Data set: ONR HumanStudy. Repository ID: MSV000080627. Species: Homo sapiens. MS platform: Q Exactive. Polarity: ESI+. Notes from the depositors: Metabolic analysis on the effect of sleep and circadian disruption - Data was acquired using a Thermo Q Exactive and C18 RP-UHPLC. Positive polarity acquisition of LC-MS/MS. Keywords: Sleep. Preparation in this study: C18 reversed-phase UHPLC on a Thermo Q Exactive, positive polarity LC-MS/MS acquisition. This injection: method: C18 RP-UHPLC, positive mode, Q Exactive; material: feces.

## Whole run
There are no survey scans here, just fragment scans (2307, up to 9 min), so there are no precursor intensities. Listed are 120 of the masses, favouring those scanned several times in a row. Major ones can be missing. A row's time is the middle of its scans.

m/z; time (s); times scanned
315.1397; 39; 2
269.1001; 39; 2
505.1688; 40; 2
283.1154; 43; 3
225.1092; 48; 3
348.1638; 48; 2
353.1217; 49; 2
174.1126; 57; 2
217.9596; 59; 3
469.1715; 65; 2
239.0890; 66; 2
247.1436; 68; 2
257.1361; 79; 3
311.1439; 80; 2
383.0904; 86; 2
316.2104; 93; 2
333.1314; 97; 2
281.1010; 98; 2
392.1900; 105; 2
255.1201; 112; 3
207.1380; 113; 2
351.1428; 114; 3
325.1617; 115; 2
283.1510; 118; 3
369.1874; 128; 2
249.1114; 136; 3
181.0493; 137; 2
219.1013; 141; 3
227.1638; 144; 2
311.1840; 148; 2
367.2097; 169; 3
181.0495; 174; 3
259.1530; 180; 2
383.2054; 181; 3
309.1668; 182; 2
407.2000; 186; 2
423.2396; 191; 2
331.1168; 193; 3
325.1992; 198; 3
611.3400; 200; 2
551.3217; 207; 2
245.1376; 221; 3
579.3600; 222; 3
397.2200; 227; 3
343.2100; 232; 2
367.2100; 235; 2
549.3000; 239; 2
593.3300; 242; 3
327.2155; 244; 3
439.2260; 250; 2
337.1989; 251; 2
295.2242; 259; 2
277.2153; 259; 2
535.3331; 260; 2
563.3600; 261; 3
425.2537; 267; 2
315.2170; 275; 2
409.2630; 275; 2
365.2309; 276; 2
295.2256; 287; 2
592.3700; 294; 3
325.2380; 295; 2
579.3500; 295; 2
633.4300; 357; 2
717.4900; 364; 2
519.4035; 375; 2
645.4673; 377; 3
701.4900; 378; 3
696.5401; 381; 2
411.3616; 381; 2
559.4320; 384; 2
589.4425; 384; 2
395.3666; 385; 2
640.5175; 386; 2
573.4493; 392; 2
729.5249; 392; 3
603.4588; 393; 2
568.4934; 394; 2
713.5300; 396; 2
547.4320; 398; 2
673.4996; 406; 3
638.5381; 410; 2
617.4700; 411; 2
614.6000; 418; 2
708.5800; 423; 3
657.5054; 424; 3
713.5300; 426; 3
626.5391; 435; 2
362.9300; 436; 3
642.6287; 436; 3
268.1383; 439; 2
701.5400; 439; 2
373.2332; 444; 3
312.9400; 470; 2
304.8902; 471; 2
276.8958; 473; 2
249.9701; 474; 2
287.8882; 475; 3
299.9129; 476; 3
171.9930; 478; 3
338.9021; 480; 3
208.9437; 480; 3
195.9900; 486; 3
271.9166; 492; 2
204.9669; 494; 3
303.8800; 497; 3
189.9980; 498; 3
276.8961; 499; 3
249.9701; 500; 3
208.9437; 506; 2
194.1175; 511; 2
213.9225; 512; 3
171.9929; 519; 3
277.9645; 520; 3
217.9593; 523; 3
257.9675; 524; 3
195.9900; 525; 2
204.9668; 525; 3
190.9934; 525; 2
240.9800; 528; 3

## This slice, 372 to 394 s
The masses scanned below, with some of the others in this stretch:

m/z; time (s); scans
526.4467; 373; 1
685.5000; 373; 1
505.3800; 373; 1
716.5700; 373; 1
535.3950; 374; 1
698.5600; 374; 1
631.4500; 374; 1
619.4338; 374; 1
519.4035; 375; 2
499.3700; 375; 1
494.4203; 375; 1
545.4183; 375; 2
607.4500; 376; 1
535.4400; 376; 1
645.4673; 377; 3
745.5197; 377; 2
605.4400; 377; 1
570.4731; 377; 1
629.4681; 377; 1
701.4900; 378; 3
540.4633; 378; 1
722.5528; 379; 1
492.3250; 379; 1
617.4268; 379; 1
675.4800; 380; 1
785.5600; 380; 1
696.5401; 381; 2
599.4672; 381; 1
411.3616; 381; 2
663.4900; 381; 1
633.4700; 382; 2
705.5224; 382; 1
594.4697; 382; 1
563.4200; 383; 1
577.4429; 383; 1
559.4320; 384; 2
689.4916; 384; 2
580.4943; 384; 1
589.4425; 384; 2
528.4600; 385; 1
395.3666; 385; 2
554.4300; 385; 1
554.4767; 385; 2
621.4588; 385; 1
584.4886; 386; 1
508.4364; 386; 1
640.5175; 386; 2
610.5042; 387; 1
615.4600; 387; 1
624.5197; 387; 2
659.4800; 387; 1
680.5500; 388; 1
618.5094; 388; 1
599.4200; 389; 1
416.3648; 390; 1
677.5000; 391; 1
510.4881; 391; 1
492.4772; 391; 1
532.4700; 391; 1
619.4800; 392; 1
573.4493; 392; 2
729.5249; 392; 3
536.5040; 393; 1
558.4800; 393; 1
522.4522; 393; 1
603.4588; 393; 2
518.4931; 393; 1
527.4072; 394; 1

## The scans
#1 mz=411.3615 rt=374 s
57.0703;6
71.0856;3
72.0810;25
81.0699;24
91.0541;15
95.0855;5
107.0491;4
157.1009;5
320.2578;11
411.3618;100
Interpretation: C29H47O+; most likely C29H46O as [M+H]+. No structure assigned. Class: Steroids and steroid derivatives. A better scan would help confirm this.
Ranked candidates for C29H46O [M+H]+:
- Stigmasta-3,5-dien-7-one, CCC(CCC(C)C1CCC2C3C(=O)C=C4C=CCCC4(C)C3CCC12C)C(C)C: 0.48
- Stigmasta-4,6-dien-3-one, CCC(CCC(C)C1CCC2C3C=CC4=CC(=O)CCC4(C)C3CCC12C)C(C)C: 0.05
- CCC(CCC(C)C1CCC2C3CC(=O)C4=CC=CCC4(C)C3CCC12C)C(C)C: 0.04
- not listed: 0.43
Annotated peaks:
- 411.3618 = precursor
- 157.1009 = C12H13+
- 107.0491 = C7H7O+
- 95.0855 = C7H11+
- 91.0541 = C7H7+
- 81.0699 = C6H9+
- 71.0856 = C5H11+
- 57.0703 = C4H9+

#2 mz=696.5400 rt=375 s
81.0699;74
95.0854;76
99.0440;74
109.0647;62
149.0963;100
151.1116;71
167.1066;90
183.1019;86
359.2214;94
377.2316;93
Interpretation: Lipid: HexCer 34:3;O2 (C40H73NO8, [M+H]+).
Annotated peaks:
- 377.2316 = C22H33O5+
- 359.2214 = C22H31O4+
- 183.1019 = C10H15O3+
- 167.1066 = C10H15O2+
- 151.1116 = C10H15O+
- 109.0647 = C7H9O+
- 99.0440 = C5H7O2+
- 95.0854 = C7H11+
- 81.0699 = C6H9+

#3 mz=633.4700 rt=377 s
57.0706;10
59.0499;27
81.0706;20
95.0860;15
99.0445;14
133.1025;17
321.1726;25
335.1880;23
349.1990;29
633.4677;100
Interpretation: Fragments with one fitting formula: 95.0860 C7H11+, 81.0706 C6H9+, 59.0499 C3H7O+, 57.0706 C4H9+.

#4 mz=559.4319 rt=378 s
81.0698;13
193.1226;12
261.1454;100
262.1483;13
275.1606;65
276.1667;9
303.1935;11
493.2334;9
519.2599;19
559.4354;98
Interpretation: Tentative formulas, best first: C30H59N2O7+ 0.09. Fragments with one fitting formula: 81.0698 C6H9+.

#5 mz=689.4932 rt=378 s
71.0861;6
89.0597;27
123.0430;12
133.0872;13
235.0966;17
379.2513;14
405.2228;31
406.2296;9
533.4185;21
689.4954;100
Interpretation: Fragments with one fitting formula: 89.0597 C4H9O2+, 71.0861 C5H11+.

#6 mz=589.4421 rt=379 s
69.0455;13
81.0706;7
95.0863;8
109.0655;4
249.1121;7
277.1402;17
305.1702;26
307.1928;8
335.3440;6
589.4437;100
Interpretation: Tentative formulas, best first: C31H61N2O8+ 0.18. Fragments with one fitting formula: 109.0655 C7H9O+, 95.0863 C7H11+, 81.0706 C6H9+, 69.0455 C3H5N2+.

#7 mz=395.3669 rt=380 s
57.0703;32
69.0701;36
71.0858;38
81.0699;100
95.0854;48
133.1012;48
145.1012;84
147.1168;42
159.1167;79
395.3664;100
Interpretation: C29H47+; most likely C29H50O2 as [M+H-2H2O]+. No structure assigned.
Annotated peaks:
- 395.3664 = precursor
- 159.1167 = C12H15+
- 147.1168 = C11H15+
- 145.1012 = C11H13+
- 133.1012 = C10H13+
- 95.0854 = C7H11+
- 81.0699 = C6H9+
- 71.0858 = C5H11+
- 69.0701 = C5H9+
- 57.0703 = C4H9+

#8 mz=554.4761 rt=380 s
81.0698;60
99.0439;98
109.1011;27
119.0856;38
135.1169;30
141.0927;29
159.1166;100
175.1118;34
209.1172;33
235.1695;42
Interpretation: Fragments with one fitting formula: 159.1166 C12H15+, 135.1169 C10H15+, 119.0856 C9H11+, 109.1011 C8H13+, 81.0698 C6H9+.

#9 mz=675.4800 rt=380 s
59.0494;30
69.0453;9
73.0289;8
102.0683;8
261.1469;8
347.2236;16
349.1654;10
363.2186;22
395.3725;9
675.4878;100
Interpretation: Fragments with one fitting formula: 73.0289 C3H5O2+, 69.0453 C3H5N2+, 59.0494 C3H7O+.

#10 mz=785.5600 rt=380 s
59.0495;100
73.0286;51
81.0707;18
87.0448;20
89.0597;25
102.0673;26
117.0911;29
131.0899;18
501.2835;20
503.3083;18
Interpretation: Fragments with one fitting formula: 89.0597 C4H9O2+, 87.0448 C4H7O2+, 81.0707 C6H9+, 73.0286 C3H5O2+, 59.0495 C3H7O+.

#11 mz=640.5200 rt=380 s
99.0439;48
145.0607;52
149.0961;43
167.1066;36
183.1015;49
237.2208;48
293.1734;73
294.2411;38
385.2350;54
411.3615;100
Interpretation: No confident match or formula.

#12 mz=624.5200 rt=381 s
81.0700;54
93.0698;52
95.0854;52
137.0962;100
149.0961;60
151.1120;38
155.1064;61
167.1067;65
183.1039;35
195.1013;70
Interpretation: Best ion formula, uncertain: C37H70NO6+.
Annotated peaks:
- 195.1013 = C11H15O3+
- 167.1067 = C10H15O2+
- 155.1064 = C9H15O2+
- 151.1120 = C10H15O+
- 137.0962 = C9H13O+
- 95.0854 = C7H11+
- 93.0698 = C7H9+
- 81.0700 = C6H9+

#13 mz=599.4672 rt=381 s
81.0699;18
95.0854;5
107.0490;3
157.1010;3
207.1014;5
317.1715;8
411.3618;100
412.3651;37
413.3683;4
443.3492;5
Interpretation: C38H63O5+; most likely C38H62O5 as [M+H]+. No structure assigned.
Ranked candidates for C38H62O5 [M+H]+:
- CCC(CCC(C)C1CCC2C3C(=O)C=C4CC(OC(=O)CCCCCCCC(=O)O)CCC4(C)C3CCC12C)C(C)C (in silico): 0.13
- CCCCCCCCCCCCC=CC12C(=O)OC3(C)OC4(C)OC(=O)C(=CC1CCCCCCCCCCCC)C4C32: 0.06
- not listed: 0.81
Annotated peaks:
- 443.3492 = C29H47O3+
- 411.3618 = C29H47O+
- 207.1014 = C12H15O3+
- 95.0854 = C7H11+
- 81.0699 = C6H9+

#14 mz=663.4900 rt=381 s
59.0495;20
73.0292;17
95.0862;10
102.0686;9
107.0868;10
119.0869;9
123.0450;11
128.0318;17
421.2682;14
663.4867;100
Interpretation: Fragments with one fitting formula: 123.0450 C7H7O2+, 107.0868 C8H11+, 95.0862 C7H11+, 73.0292 C3H5O2+, 59.0495 C3H7O+.

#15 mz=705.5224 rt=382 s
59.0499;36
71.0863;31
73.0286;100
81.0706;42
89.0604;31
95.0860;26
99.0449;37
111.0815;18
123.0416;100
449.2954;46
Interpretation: Fragments with one fitting formula: 111.0815 C7H11O+, 99.0449 C5H7O2+, 95.0860 C7H11+, 89.0604 C4H9O2+, 81.0706 C6H9+, 73.0286 C3H5O2+, 71.0863 C5H11+, 59.0499 C3H7O+.

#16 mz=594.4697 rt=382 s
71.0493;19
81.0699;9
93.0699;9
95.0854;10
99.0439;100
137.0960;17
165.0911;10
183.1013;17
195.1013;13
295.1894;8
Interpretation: Tentative formulas, best first: C35H64NO6+ 0.42. Fragments with one fitting formula: 95.0854 C7H11+, 93.0699 C7H9+, 81.0699 C6H9+.

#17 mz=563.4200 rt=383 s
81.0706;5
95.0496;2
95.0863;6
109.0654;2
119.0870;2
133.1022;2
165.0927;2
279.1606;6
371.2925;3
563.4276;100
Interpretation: Fragments with one fitting formula: 133.1022 C10H13+, 95.0863 C7H11+, 81.0706 C6H9+.

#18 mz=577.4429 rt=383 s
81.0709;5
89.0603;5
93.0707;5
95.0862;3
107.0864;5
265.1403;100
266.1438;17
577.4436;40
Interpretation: Fragments with one fitting formula: 93.0707 C7H9+, 89.0603 C4H9O2+, 81.0709 C6H9+.

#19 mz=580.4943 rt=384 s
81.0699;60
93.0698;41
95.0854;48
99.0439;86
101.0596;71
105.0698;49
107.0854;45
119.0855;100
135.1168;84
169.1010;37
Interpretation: Tentative formulas, best first: C35H66NO5+ 0.55. If right, neutral C35H62O5, [M+NH4]+. If C35H66NO5+: assigned product ions: 169.1010 C13H13+, 135.1168 C10H15+, 119.0855 C9H11+, 107.0854 C8H11+, 105.0698 C8H9+, 101.0596 C5H9O2+, 99.0439 C5H7O2+, 95.0854 C7H11+, 93.0698 C7H9+, 81.0699 C6H9+.

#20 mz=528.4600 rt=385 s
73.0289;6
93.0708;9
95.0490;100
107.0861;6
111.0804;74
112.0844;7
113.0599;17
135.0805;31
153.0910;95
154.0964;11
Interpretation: Tentative formulas, best first: C31H62NO5+ 0.71. If right, neutral C31H58O5, [M+NH4]+. If C31H62NO5+: peaks explained: 153.0910 C9H13O2+, 135.0805 C9H11O+, 113.0599 C6H9O2+, 111.0804 C7H11O+, 107.0861 C8H11+, 95.0490 C6H7O+, 93.0708 C7H9+, 73.0289 C3H5O2+.

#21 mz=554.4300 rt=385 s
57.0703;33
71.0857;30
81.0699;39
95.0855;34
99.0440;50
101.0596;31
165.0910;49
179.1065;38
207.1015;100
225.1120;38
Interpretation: Tentative formulas, best first: C34H56N3O3+ 0.08. Fragments with one fitting formula: 95.0855 C7H11+, 81.0699 C6H9+, 71.0857 C5H11+, 57.0703 C4H9+.

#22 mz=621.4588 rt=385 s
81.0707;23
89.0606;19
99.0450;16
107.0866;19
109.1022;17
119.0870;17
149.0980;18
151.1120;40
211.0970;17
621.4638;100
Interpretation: Fragments with one fitting formula: 109.1022 C8H13+, 107.0866 C8H11+, 99.0450 C5H7O2+, 89.0606 C4H9O2+, 81.0707 C6H9+.

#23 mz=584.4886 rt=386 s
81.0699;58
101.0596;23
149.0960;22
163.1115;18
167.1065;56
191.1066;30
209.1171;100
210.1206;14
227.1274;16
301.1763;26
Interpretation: Fragments with one fitting formula: 81.0699 C6H9+.

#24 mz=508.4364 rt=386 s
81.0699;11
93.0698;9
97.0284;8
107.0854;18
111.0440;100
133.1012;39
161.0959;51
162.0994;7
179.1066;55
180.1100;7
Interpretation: C31H58NO4+; most likely C31H54O4 as [M+NH4]+. No structure assigned.
Annotated peaks:
- 179.1066 = C11H15O2+
- 161.0959 = C11H13O+
- 133.1012 = C10H13+
- 111.0440 = C6H7O2+
- 107.0854 = C8H11+
- 97.0284 = C5H5O2+
- 93.0698 = C7H9+
- 81.0699 = C6H9+

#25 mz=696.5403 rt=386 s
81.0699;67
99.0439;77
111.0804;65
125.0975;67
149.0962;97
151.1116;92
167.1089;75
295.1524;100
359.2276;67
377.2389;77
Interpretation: Fragments with one fitting formula: 81.0699 C6H9+.

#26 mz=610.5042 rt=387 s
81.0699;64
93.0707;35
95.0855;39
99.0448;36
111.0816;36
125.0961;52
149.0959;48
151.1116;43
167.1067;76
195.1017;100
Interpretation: Fragments with one fitting formula: 111.0816 C7H11O+, 99.0448 C5H7O2+, 95.0855 C7H11+, 93.0707 C7H9+, 81.0699 C6H9+.

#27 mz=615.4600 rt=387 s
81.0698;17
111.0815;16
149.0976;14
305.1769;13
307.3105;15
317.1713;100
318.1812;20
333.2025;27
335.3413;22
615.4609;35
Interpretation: Best ion formula, uncertain: C38H63O6+.

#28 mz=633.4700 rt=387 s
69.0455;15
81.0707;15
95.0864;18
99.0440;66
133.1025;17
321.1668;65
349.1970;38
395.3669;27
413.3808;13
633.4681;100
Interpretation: Fragments with one fitting formula: 95.0864 C7H11+, 81.0707 C6H9+, 69.0455 C3H5N2+.

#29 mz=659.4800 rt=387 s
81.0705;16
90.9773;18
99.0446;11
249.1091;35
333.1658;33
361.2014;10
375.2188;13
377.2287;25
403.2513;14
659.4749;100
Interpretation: Fragments with one fitting formula: 81.0705 C6H9+.

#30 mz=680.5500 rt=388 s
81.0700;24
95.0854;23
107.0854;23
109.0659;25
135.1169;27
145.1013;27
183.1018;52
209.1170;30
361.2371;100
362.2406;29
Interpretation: Fragments with one fitting formula: 145.1013 C11H13+, 135.1169 C10H15+, 109.0659 C7H9O+, 107.0854 C8H11+, 95.0854 C7H11+, 81.0700 C6H9+.

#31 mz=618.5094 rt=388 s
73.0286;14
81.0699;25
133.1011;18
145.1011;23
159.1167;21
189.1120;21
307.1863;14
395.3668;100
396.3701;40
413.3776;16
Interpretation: C38H68NO5+; most likely C38H64O5 as [M+NH4]+. No structure assigned.
Annotated peaks:
- 413.3776 = C29H49O+
- 395.3668 = C29H47+
- 189.1120 = C9H17O4+
- 159.1167 = C12H15+
- 145.1011 = C11H13+
- 133.1011 = C10H13+
- 81.0699 = C6H9+
- 73.0286 = C3H5O2+

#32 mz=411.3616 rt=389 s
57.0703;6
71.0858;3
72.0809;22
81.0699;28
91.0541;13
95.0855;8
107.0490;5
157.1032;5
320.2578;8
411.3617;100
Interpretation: The ion is C29H47O+. Another ion of the same compound would help confirm this.
Annotated peaks:
- 411.3617 = precursor
- 107.0490 = C7H7O+
- 95.0855 = C7H11+
- 91.0541 = C7H7+
- 81.0699 = C6H9+
- 71.0858 = C5H11+
- 57.0703 = C4H9+

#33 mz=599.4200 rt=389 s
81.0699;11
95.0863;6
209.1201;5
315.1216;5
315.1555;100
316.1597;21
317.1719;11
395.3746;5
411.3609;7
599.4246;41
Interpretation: Fragments with one fitting formula: 95.0863 C7H11+, 81.0699 C6H9+.

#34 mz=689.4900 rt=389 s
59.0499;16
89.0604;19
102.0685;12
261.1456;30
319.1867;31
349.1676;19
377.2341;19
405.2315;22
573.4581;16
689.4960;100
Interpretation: Fragments with one fitting formula: 89.0604 C4H9O2+, 59.0499 C3H7O+.

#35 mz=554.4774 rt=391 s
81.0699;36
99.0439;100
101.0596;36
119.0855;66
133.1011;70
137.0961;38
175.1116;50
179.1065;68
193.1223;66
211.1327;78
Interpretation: Tentative formulas, best first: C33H64NO5+ 0.70. If C33H64NO5+: fragments: 211.1327 C12H19O3+, 193.1223 C12H17O2+, 179.1065 C11H15O2+, 175.1116 C12H15O+, 137.0961 C9H13O+, 133.1011 C10H13+, 119.0855 C9H11+, 101.0596 C5H9O2+, 99.0439 C5H7O2+, 81.0699 C6H9+.

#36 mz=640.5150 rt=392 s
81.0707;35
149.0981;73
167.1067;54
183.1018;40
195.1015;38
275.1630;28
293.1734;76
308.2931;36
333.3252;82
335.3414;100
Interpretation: Fragments with one fitting formula: 81.0707 C6H9+.

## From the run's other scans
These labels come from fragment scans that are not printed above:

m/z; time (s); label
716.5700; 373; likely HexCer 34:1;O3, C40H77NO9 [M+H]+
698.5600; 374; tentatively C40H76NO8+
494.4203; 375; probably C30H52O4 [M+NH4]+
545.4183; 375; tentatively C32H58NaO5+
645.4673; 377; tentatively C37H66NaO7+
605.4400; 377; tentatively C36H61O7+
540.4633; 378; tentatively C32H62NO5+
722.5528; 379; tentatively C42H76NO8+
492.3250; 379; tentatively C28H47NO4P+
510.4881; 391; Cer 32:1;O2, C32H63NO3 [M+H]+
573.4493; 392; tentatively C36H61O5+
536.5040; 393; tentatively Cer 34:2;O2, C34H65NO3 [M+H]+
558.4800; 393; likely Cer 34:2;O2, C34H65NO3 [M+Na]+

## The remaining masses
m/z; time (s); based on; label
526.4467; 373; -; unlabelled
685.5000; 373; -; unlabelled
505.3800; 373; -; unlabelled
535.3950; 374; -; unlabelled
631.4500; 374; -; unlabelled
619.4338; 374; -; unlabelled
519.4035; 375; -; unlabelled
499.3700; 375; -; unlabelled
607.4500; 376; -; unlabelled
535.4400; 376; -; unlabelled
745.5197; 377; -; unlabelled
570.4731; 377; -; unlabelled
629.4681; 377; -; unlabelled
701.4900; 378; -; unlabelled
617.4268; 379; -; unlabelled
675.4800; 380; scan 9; unlabelled
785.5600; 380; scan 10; unlabelled
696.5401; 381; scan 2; HexCer 34:3;O2, C40H73NO8 [M+H]+
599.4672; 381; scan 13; probably C38H62O5 [M+H]+
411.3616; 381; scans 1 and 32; probably C29H46O [M+H]+
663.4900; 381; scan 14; unlabelled
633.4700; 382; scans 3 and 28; unlabelled
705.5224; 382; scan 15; unlabelled
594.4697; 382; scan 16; unlabelled
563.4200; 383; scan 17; unlabelled
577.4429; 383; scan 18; unlabelled
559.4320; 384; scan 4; unlabelled
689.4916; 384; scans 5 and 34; unlabelled
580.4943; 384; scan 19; unlabelled
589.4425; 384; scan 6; unlabelled
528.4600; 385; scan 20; unlabelled
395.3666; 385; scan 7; probably C29H50O2 [M+H-2H2O]+
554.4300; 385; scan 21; unlabelled
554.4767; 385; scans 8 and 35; unlabelled
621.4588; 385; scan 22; unlabelled
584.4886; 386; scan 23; unlabelled
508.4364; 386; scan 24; probably C31H54O4 [M+NH4]+
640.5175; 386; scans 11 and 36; unlabelled
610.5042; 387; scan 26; unlabelled
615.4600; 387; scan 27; tentatively C38H63O6+
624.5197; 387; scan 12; tentatively C37H70NO6+
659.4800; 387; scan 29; unlabelled
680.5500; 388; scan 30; unlabelled
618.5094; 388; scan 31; probably C38H64O5 [M+NH4]+
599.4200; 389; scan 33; unlabelled
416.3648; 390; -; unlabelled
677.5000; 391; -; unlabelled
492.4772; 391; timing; probably [M+H-H2O]+ of the molecule that gives 510.4881 (Cer 32:1;O2)
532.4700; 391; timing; probably [M+Na]+ of the molecule that gives 510.4881 (Cer 32:1;O2)
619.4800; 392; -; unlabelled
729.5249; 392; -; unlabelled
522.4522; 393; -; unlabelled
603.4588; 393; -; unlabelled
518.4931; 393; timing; probably [M+H-H2O]+ of the molecule that gives 536.5040 (tentatively Cer 34:2;O2)
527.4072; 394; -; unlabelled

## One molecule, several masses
- At 391 s, 3 masses probably come from one molecule, Cer 32:1;O2 (C32H63NO3): 510.4881 [M+H]+, 532.4700 [M+Na]+ and 492.4772 [M+H-H2O]+.
- At 393 s, 2 masses probably come from one molecule, tentatively Cer 34:2;O2 (C34H65NO3): 536.5040 [M+H]+ and 518.4931 [M+H-H2O]+.